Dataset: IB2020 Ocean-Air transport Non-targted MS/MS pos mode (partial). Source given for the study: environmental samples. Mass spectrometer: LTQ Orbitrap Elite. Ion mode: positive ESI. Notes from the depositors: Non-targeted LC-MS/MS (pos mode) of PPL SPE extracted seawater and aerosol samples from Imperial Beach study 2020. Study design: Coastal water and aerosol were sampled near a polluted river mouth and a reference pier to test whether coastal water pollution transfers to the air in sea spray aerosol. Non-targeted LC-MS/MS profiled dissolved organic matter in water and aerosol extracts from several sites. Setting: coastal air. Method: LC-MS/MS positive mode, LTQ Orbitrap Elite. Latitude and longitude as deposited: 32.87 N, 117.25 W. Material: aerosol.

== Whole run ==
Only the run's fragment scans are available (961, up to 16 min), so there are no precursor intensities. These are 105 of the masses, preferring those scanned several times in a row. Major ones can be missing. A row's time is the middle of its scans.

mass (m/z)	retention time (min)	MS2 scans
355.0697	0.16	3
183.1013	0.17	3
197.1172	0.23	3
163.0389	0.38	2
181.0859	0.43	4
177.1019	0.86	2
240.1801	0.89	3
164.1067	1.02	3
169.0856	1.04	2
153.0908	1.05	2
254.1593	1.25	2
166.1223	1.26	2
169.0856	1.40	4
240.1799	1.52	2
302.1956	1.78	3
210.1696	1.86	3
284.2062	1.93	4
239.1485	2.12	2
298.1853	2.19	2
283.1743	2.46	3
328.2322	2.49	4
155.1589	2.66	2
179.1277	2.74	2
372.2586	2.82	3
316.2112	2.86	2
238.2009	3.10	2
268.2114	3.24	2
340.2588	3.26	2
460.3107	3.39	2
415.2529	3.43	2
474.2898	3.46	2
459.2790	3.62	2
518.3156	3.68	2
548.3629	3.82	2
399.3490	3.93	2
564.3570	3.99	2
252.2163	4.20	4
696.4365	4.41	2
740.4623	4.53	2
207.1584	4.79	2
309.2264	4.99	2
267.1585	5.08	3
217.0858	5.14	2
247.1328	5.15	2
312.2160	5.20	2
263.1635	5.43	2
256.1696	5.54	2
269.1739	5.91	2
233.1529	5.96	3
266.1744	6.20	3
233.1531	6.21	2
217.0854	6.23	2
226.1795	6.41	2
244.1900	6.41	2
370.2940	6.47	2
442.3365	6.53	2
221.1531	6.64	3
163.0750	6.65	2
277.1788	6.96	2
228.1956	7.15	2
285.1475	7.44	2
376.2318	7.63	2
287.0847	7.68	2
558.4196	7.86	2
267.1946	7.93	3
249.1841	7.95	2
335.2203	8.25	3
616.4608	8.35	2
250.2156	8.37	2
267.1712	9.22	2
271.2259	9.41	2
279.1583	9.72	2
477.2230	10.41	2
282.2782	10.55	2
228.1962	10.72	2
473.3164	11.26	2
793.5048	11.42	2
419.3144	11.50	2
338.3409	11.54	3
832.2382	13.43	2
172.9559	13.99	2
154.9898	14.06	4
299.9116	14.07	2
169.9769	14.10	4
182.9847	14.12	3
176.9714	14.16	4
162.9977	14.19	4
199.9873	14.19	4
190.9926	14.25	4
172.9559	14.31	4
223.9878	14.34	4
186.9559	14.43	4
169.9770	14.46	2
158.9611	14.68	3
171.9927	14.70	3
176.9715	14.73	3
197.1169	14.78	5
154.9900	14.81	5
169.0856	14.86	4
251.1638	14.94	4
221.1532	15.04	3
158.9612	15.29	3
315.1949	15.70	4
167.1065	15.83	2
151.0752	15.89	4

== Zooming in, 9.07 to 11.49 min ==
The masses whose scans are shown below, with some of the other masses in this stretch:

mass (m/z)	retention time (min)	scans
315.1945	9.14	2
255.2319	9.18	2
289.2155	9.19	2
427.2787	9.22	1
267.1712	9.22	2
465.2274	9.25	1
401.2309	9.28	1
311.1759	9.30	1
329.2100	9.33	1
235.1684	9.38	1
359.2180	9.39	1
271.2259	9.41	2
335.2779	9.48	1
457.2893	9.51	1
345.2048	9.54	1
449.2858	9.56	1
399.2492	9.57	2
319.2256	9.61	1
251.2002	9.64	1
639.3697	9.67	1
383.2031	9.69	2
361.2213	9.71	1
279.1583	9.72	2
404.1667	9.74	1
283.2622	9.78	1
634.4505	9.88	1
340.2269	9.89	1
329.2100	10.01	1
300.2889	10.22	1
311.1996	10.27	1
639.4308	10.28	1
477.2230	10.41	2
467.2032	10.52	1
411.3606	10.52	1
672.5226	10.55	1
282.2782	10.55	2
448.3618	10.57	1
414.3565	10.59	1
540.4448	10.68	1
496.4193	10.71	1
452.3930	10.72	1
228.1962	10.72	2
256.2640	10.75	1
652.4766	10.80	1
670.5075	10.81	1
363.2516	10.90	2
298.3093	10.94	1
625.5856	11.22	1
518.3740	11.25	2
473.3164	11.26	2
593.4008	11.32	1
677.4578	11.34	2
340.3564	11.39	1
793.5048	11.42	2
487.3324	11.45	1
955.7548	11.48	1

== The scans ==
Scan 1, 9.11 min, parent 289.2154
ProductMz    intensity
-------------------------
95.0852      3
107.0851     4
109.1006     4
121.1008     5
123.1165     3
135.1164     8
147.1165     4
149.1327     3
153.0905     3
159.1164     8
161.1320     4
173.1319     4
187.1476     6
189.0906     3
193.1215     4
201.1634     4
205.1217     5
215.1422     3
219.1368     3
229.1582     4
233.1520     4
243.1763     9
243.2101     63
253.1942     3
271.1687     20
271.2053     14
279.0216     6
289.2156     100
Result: The ion is C19H29O2+.
Annotated peaks:
95.0852 C7H11+
107.0851 C8H11+
109.1006 C8H13+
121.1008 C9H13+
123.1165 C9H15+
135.1164 C10H15+
147.1165 C11H15+
149.1327 C11H17+
153.0905 C9H13O2+
159.1164 C12H15+
161.1320 C12H17+
173.1319 C13H17+
187.1476 C14H19+
189.0906 C12H13O2+
193.1215 C12H17O2+ loss of C7H12
201.1634 C15H21+ loss of C4H8O2
205.1217 C13H17O2+ loss of C6H12
215.1422 C15H19O+ loss of C4H10O
219.1368 C14H19O2+ loss of C5H10
229.1582 C16H21O+ loss of C3H8O
233.1520 C15H21O2+ loss of C4H8
243.2101 C18H27+ loss of CH2O2
253.1942 C19H25+ loss of 2 H2O
271.2053 C19H27O+ loss of H2O
289.2156 precursor

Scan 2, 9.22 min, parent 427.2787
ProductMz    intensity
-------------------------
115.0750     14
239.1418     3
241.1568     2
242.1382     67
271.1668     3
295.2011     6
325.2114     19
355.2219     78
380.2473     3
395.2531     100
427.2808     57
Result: Tentative composition C22H39N2O6+.
Annotated peaks:
115.0750 C6H11O2+
242.1382 C12H20NO4+
295.2011 C16H27N2O3+
325.2114 C17H29N2O4+
355.2219 C18H31N2O5+ loss of C4H8O
395.2531 C21H35N2O5+ loss of CH4O
427.2808 precursor

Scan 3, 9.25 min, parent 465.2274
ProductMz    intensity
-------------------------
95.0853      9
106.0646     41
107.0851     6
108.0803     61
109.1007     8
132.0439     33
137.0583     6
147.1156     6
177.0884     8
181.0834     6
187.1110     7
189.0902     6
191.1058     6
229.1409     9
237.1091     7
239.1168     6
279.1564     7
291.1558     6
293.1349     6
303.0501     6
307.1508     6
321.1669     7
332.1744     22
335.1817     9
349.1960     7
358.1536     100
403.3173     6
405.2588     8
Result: C29H29N4O2+; most likely C29H28N4O2 as [M+H]+. No structure assigned.
Annotated peaks:
95.0853 C7H11+
106.0646 C7H8N+
107.0851 C8H11+
108.0803 C7H10N+
109.1007 C8H13+
132.0439 C8H6NO+
137.0583 C8H9O2+
147.1156 C11H15+
187.1110 C13H15O+
189.0902 C12H13O2+
191.1058 C12H15O2+
239.1168 C15H15N2O+
332.1744 C21H22N3O+
358.1536 C22H20N3O2+

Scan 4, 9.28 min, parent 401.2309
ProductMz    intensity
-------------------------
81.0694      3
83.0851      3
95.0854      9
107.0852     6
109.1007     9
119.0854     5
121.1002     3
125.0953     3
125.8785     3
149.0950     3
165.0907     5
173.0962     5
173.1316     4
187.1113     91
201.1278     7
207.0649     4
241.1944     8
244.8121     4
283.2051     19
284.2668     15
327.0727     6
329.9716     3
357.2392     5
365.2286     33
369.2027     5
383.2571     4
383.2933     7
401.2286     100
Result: The ion is C24H33O5+.
Annotated peaks:
95.0854 C7H11+
107.0852 C8H11+
109.1007 C8H13+
119.0854 C9H11+
165.0907 C10H13O2+
173.0962 C12H13O+
173.1316 C13H17+
187.1113 C13H15O+
207.0649 C11H11O4+
241.1944 C18H25+
283.2051 C20H27O+
401.2286 precursor
Chance of each structure for C24H32O5 [M+H]+:
Abiesadine q, CC(C)c1ccc2c(c1)C(=O)CC1C(C)(COC(=O)CCC(=O)O)CCCC21C 14%
other 86%

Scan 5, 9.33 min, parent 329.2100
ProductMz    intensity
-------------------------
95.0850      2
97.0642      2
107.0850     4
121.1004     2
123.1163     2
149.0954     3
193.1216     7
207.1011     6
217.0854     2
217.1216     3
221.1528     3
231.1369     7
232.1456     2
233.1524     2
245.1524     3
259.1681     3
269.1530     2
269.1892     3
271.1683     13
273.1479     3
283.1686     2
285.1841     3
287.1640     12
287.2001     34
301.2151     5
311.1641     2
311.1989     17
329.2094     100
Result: The ion is C21H29O3+.
Annotated peaks:
95.0850 C7H11+
97.0642 C6H9O+
107.0850 C8H11+
121.1004 C9H13+
123.1163 C9H15+
149.0954 C10H13O+
193.1216 C12H17O2+
207.1011 C12H15O3+
217.0854 C13H13O3+
217.1216 C14H17O2+
221.1528 C14H21O2+
231.1369 C15H19O2+ loss of C6H10O
233.1524 C15H21O2+ loss of C6H8O
245.1524 C16H21O2+ loss of C5H8O
259.1681 C17H23O2+ loss of C4H6O
269.1530 C18H21O2+ loss of C3H8O
269.1892 C19H25O+ loss of C2H4O2
271.1683 C18H23O2+ loss of C3H6O
273.1479 C17H21O3+ loss of C4H8
283.1686 C19H23O2+ loss of C2H6O
285.1841 C19H25O2+ loss of C2H4O
287.1640 C18H23O3+ loss of C3H6
287.2001 C19H27O2+ loss of C2H2O
301.2151 C20H29O2+ loss of CO
311.1989 C21H27O2+ loss of H2O
329.2094 precursor

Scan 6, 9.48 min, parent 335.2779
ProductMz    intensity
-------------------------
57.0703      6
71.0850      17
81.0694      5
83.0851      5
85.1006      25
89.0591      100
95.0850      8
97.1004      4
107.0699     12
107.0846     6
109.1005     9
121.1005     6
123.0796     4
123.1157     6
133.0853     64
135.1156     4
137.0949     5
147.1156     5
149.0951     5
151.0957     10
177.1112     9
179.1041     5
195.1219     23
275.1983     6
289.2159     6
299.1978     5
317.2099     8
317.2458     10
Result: C18H39O5+; most likely C18H38O5 as [M+H]+. No structure assigned. Likely class: Organooxygen compounds.
Annotated peaks:
57.0703 C4H9+
71.0850 C5H11+
81.0694 C6H9+
83.0851 C6H11+
85.1006 C6H13+
95.0850 C7H11+
97.1004 C7H13+
107.0699 C4H11O3+
107.0846 C8H11+
109.1005 C8H13+
121.1005 C9H13+
123.0796 C8H11O+
123.1157 C9H15+
135.1156 C10H15+
137.0949 C9H13O+
147.1156 C11H15+
149.0951 C10H13O+
151.0957 C6H15O4+
195.1219 C8H19O5+

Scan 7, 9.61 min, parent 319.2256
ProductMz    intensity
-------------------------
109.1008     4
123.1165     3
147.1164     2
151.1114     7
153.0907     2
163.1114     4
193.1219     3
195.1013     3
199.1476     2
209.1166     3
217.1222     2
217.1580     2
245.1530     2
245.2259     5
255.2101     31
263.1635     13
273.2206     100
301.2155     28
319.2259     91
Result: C20H31O3+; most likely C20H30O3 as [M+H]+. No structure assigned. Likely class: Prenol lipids.
Annotated peaks:
151.1114 C10H15O+
245.2259 C18H29+ loss of C2H2O3
255.2101 C19H27+ loss of CH2O2 + H2O
263.1635 C16H23O3+ loss of C4H8
273.2206 C19H29O+ loss of CH2O2
301.2155 C20H29O2+ loss of H2O
319.2259 precursor
Chance of each structure:
Isosteviol, CC12CCC3C(CCC4C(C)(C(=O)O)CCCC34C)(CC1=O)C2 as [M+H]+ 12%
Steviol, C=C1CC23CCC4C(C)(C(=O)O)CCCC4(C)C2CCC1(O)C3 as [M+H]+ 9%
C=C1CCC2C(C)(C(=O)O)CCCC2(C)C1CCC(=CCO)CO as [M+H-H2O]+ 7%
CC(C)C1=CC2(O)CCC3C(C)(C)CCCC34C(=O)OC24CC1 as [M+H]+ 5%
other 67%

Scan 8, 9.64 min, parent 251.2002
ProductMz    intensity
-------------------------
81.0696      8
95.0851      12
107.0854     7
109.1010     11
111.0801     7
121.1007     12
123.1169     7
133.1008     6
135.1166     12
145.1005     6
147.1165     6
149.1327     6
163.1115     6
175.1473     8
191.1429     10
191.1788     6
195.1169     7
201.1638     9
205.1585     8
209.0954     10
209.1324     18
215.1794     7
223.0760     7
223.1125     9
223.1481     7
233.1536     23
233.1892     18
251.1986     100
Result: The ion is C16H27O2+.
Annotated peaks:
81.0696 C6H9+
95.0851 C7H11+
107.0854 C8H11+
109.1010 C8H13+
111.0801 C7H11O+
121.1007 C9H13+
123.1169 C9H15+
133.1008 C10H13+
135.1166 C10H15+
147.1165 C11H15+
149.1327 C11H17+
163.1115 C11H15O+ loss of C5H12O
175.1473 C13H19+ loss of C3H8O2
191.1429 C13H19O+ loss of C3H8O
191.1788 C14H23+ loss of C2H4O2
201.1638 C15H21+
205.1585 C14H21O+ loss of C2H6O
215.1794 C16H23+ loss of 2 H2O
233.1892 C16H25O+ loss of H2O
251.1986 precursor

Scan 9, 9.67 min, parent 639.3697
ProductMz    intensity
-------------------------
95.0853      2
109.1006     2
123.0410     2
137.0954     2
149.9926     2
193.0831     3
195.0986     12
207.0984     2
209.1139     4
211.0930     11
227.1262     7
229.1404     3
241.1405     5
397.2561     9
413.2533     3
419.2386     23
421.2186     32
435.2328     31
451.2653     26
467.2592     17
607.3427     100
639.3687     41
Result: C32H56NaO11+; most likely C32H56O11 as [M+Na]+. No structure assigned.
Annotated peaks:
195.0986 C9H16NaO3+
209.1139 C10H18NaO3+
211.0930 C9H16NaO4+
227.1262 C12H19O4+
241.1405 C11H22NaO4+
397.2561 C22H37O6+
419.2386 C22H36NaO6+
421.2186 C21H34NaO7+
435.2328 C22H36NaO7+
451.2653 C23H40NaO7+
467.2592 C23H40NaO8+
607.3427 C31H52NaO10+ loss of CH4O
639.3687 precursor

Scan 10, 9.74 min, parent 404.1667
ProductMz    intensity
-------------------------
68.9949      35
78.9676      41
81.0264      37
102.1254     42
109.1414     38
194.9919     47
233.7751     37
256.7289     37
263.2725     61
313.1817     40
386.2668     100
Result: Tentative composition C19H27NNaO7+.

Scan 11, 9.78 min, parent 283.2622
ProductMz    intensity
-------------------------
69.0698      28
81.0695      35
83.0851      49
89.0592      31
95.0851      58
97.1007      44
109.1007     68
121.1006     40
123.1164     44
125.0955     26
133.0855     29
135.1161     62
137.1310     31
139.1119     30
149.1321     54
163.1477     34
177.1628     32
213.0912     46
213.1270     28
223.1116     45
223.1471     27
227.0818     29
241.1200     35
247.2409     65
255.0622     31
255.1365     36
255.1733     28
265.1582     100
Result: The ion is C18H35O2+.

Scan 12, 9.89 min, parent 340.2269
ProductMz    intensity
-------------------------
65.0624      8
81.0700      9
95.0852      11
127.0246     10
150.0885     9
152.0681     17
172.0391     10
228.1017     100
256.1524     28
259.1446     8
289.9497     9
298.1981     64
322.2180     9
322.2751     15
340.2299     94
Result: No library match. Formula: undetermined. Low-mass fragments fit 95.0852 C7H11+, 81.0700 C6H9+.

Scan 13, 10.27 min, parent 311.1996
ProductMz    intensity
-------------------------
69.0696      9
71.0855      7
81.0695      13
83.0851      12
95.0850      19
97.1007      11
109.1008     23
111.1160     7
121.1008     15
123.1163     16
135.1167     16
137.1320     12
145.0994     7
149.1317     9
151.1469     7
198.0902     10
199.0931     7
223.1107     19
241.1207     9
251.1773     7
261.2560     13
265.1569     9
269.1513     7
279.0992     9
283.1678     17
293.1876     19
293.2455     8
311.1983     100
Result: The ion is C21H27O2+.
Annotated peaks:
69.0696 C5H9+
71.0855 C5H11+
81.0695 C6H9+
83.0851 C6H11+
95.0850 C7H11+
97.1007 C7H13+
109.1008 C8H13+
111.1160 C8H15+
121.1008 C9H13+
123.1163 C9H15+
135.1167 C10H15+
137.1320 C10H17+
149.1317 C11H17+
151.1469 C11H19+
223.1107 C16H15O+ loss of C5H12O
241.1207 C16H17O2+ loss of C5H10
265.1569 C19H21O+ loss of C2H6O
283.1678 C19H23O2+ loss of C2H4
311.1983 precursor

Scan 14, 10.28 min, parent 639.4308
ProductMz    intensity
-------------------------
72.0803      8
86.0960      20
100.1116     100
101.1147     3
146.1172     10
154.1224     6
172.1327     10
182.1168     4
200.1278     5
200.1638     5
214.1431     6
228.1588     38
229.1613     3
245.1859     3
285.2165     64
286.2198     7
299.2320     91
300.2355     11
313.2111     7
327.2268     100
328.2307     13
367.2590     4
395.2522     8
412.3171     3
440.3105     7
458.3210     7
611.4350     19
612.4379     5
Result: C33H59N4O8+; most likely C33H58N4O8 as [M+H]+. No structure assigned. Likely class: Peptidomimetics.
Annotated peaks:
72.0803 C4H10N+
86.0960 C5H12N+
100.1116 C6H14N+
146.1172 C7H16NO2+
154.1224 C9H16NO+
172.1327 C9H18NO2+
200.1278 C10H18NO3+
200.1638 C11H22NO2+
214.1431 C11H20NO3+
228.1588 C12H22NO3+
285.2165 C15H29N2O3+
299.2320 C16H31N2O3+
313.2111 C16H29N2O4+
327.2268 C17H31N2O4+
395.2522 C21H35N2O5+
440.3105 C23H42N3O5+
458.3210 C23H44N3O6+
611.4350 C32H59N4O7+ loss of CO

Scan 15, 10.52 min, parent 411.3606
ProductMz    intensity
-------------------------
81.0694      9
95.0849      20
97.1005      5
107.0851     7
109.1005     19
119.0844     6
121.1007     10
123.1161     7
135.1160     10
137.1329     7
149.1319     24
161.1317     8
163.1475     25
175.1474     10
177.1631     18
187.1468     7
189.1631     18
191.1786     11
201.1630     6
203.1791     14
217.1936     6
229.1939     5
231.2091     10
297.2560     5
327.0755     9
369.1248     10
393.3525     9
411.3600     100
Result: The ion is C29H47O+. Likely class: Prenol lipids.
Annotated peaks:
81.0694 C6H9+
95.0849 C7H11+
97.1005 C7H13+
107.0851 C8H11+
109.1005 C8H13+
119.0844 C9H11+
121.1007 C9H13+
123.1161 C9H15+
135.1160 C10H15+
137.1329 C10H17+
149.1319 C11H17+
161.1317 C12H17+
163.1475 C12H19+
175.1474 C13H19+
177.1631 C13H21+
187.1468 C14H19+
189.1631 C14H21+
191.1786 C14H23+
201.1630 C15H21+
203.1791 C15H23+
217.1936 C16H25+
229.1939 C17H25+
231.2091 C17H27+
297.2560 C22H33+
411.3600 precursor

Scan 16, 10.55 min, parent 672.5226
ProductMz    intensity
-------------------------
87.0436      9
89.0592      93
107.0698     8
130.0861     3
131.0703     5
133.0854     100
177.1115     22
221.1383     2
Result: C34H74NO11+; most likely C34H70O11 as [M+NH4]+. No structure assigned.
Annotated peaks:
87.0436 C4H7O2+
89.0592 C4H9O2+
107.0698 C4H11O3+
131.0703 C6H11O3+
133.0854 C6H13O3+
177.1115 C8H17O4+
Chance of each structure for C34H70O11 [M+NH4]+:
CCCCCCCCCCCCCCOCCOCCOCCOCCOCCOCCOCCOCCOCCOCCO 28%
CCCCCCCCCCCCC(C)OCCOCCOCCOCCOCCOCCOCCOCCOCCOCCO (in silico) 5%
other 67%

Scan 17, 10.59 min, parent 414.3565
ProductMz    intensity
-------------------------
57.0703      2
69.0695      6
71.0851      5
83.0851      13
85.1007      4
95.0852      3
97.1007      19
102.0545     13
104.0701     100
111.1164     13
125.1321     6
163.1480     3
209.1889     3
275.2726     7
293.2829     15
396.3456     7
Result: The ion is C24H48NO4+. Likely class: Carboxylic acids and derivatives.
Annotated peaks:
69.0695 C5H9+
71.0851 C5H11+
83.0851 C6H11+
97.1007 C7H13+
102.0545 C4H8NO2+
104.0701 C4H10NO2+
111.1164 C8H15+
125.1321 C9H17+
293.2829 C20H37O+
396.3456 C24H46NO3+ loss of H2O

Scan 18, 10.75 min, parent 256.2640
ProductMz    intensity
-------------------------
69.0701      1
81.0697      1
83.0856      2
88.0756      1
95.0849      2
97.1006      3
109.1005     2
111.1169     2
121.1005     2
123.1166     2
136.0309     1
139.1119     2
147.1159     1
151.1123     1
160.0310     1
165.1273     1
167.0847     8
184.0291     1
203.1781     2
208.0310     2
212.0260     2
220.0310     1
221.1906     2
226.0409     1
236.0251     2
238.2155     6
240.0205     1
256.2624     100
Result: C16H34NO+; most likely C16H33NO as [M+H]+. No structure assigned.

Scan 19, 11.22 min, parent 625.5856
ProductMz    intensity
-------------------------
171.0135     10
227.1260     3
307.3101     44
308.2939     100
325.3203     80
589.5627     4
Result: The ion is C38H77N2O4+.
Annotated peaks:
307.3101 C20H39N2+
308.2939 C20H38NO+
325.3203 C20H41N2O+
589.5627 C38H73N2O2+ loss of 2 H2O

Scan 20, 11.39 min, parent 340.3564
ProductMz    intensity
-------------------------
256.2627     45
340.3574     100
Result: The ion is C22H46NO+.
Annotated peaks:
256.2627 C16H34NO+ loss of C6H12
340.3574 precursor

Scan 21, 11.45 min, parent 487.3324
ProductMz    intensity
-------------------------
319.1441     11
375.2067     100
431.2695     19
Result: C30H48O3P+; most likely C30H47O3P as [M+H]+. No structure assigned.
Annotated peaks:
319.1441 C18H24O3P+
375.2067 C22H32O3P+
431.2695 C26H40O3P+ loss of C4H8
Chance of each structure for C30H47O3P [M+H]+:
CCP(=O)(Oc1ccc(C(C)(C)C)cc1C(C)(C)C)Oc1ccc(C(C)(C)C)cc1C(C)(C)C (in silico) 8%
bis(2,4-ditert-butyl-6-methylphenyl) hydrogen phosphite, Cc1cc(C(C)(C)C)cc(C(C)(C)C)c1OP(O)Oc1c(C)cc(C(C)(C)C)cc1C(C)(C)C 6%
bis(2,4-ditert-butylphenyl) ethyl phosphite, CCOP(Oc1ccc(C(C)(C)C)cc1C(C)(C)C)Oc1ccc(C(C)(C)C)cc1C(C)(C)C 4%
bis(2,6-ditert-butyl-4-methylphenyl) hydrogen phosphite, Cc1cc(C(C)(C)C)c(OP(O)Oc2c(C(C)(C)C)cc(C)cc2C(C)(C)C)c(C(C)(C)C)c1 4%
other 78%

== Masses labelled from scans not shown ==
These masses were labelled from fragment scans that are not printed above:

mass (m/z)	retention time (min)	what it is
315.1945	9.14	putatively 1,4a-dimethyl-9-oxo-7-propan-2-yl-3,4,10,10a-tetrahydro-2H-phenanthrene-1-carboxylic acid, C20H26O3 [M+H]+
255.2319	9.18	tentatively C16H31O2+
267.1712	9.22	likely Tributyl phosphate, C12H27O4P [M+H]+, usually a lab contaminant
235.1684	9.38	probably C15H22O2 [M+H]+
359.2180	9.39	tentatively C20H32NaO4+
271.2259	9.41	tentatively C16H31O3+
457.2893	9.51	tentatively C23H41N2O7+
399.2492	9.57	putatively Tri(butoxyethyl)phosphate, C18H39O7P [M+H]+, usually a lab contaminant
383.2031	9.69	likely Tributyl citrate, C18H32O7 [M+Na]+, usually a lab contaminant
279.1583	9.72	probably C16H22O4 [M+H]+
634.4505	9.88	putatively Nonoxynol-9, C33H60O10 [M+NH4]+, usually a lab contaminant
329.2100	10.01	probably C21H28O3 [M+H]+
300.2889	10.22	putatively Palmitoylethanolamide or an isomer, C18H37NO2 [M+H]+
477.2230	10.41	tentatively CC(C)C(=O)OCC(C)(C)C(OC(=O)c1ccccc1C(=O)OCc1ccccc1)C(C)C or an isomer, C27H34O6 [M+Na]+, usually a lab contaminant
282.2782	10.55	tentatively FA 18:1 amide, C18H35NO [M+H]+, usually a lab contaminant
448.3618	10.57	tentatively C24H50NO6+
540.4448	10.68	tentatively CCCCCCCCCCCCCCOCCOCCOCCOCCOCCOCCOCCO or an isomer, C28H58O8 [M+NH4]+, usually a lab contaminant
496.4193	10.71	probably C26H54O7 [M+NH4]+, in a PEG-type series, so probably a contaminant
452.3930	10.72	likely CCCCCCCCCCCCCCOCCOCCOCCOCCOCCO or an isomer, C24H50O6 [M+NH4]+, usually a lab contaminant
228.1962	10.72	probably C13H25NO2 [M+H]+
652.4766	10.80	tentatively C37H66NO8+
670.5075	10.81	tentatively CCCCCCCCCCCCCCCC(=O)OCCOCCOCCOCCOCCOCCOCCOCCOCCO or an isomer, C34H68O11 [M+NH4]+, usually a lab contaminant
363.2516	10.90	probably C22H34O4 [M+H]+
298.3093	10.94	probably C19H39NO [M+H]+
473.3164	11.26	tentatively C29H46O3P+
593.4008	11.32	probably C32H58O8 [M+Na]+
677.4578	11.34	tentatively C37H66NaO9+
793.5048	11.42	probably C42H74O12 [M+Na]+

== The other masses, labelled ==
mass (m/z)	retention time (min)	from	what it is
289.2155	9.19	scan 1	C19H29O2+
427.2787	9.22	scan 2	tentatively C22H39N2O6+
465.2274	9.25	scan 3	probably C29H28N4O2 [M+H]+
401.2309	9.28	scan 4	C24H33O5+
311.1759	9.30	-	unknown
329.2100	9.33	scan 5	C21H29O3+
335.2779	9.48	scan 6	probably C18H38O5 [M+H]+
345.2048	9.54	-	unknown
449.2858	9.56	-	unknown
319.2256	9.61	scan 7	probably C20H30O3 [M+H]+
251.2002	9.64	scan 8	C16H27O2+
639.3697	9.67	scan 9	probably C32H56O11 [M+Na]+
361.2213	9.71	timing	probably [M+H]+ of the molecule that gives 383.2031 (likely Tributyl citrate), usually a lab contaminant
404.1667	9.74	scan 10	tentatively C19H27NNaO7+
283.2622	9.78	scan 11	probably C18H35O2+
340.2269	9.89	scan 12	unknown
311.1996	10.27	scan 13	C21H27O2+
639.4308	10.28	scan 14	probably C33H58N4O8 [M+H]+
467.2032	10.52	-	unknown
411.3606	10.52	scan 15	C29H47O+
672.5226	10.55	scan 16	probably C34H70O11 [M+NH4]+
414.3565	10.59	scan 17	C24H48NO4+
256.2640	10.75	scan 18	probably C16H33NO [M+H]+
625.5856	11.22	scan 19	C38H77N2O4+
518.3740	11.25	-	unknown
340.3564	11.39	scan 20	C22H46NO+
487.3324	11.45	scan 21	probably C30H47O3P [M+H]+
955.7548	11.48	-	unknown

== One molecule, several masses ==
- At 9.69 min, 2 masses probably come from one molecule, likely Tributyl citrate (C18H32O7), usually a lab contaminant: 383.2031 [M+Na]+ and 361.2213 [M+H]+.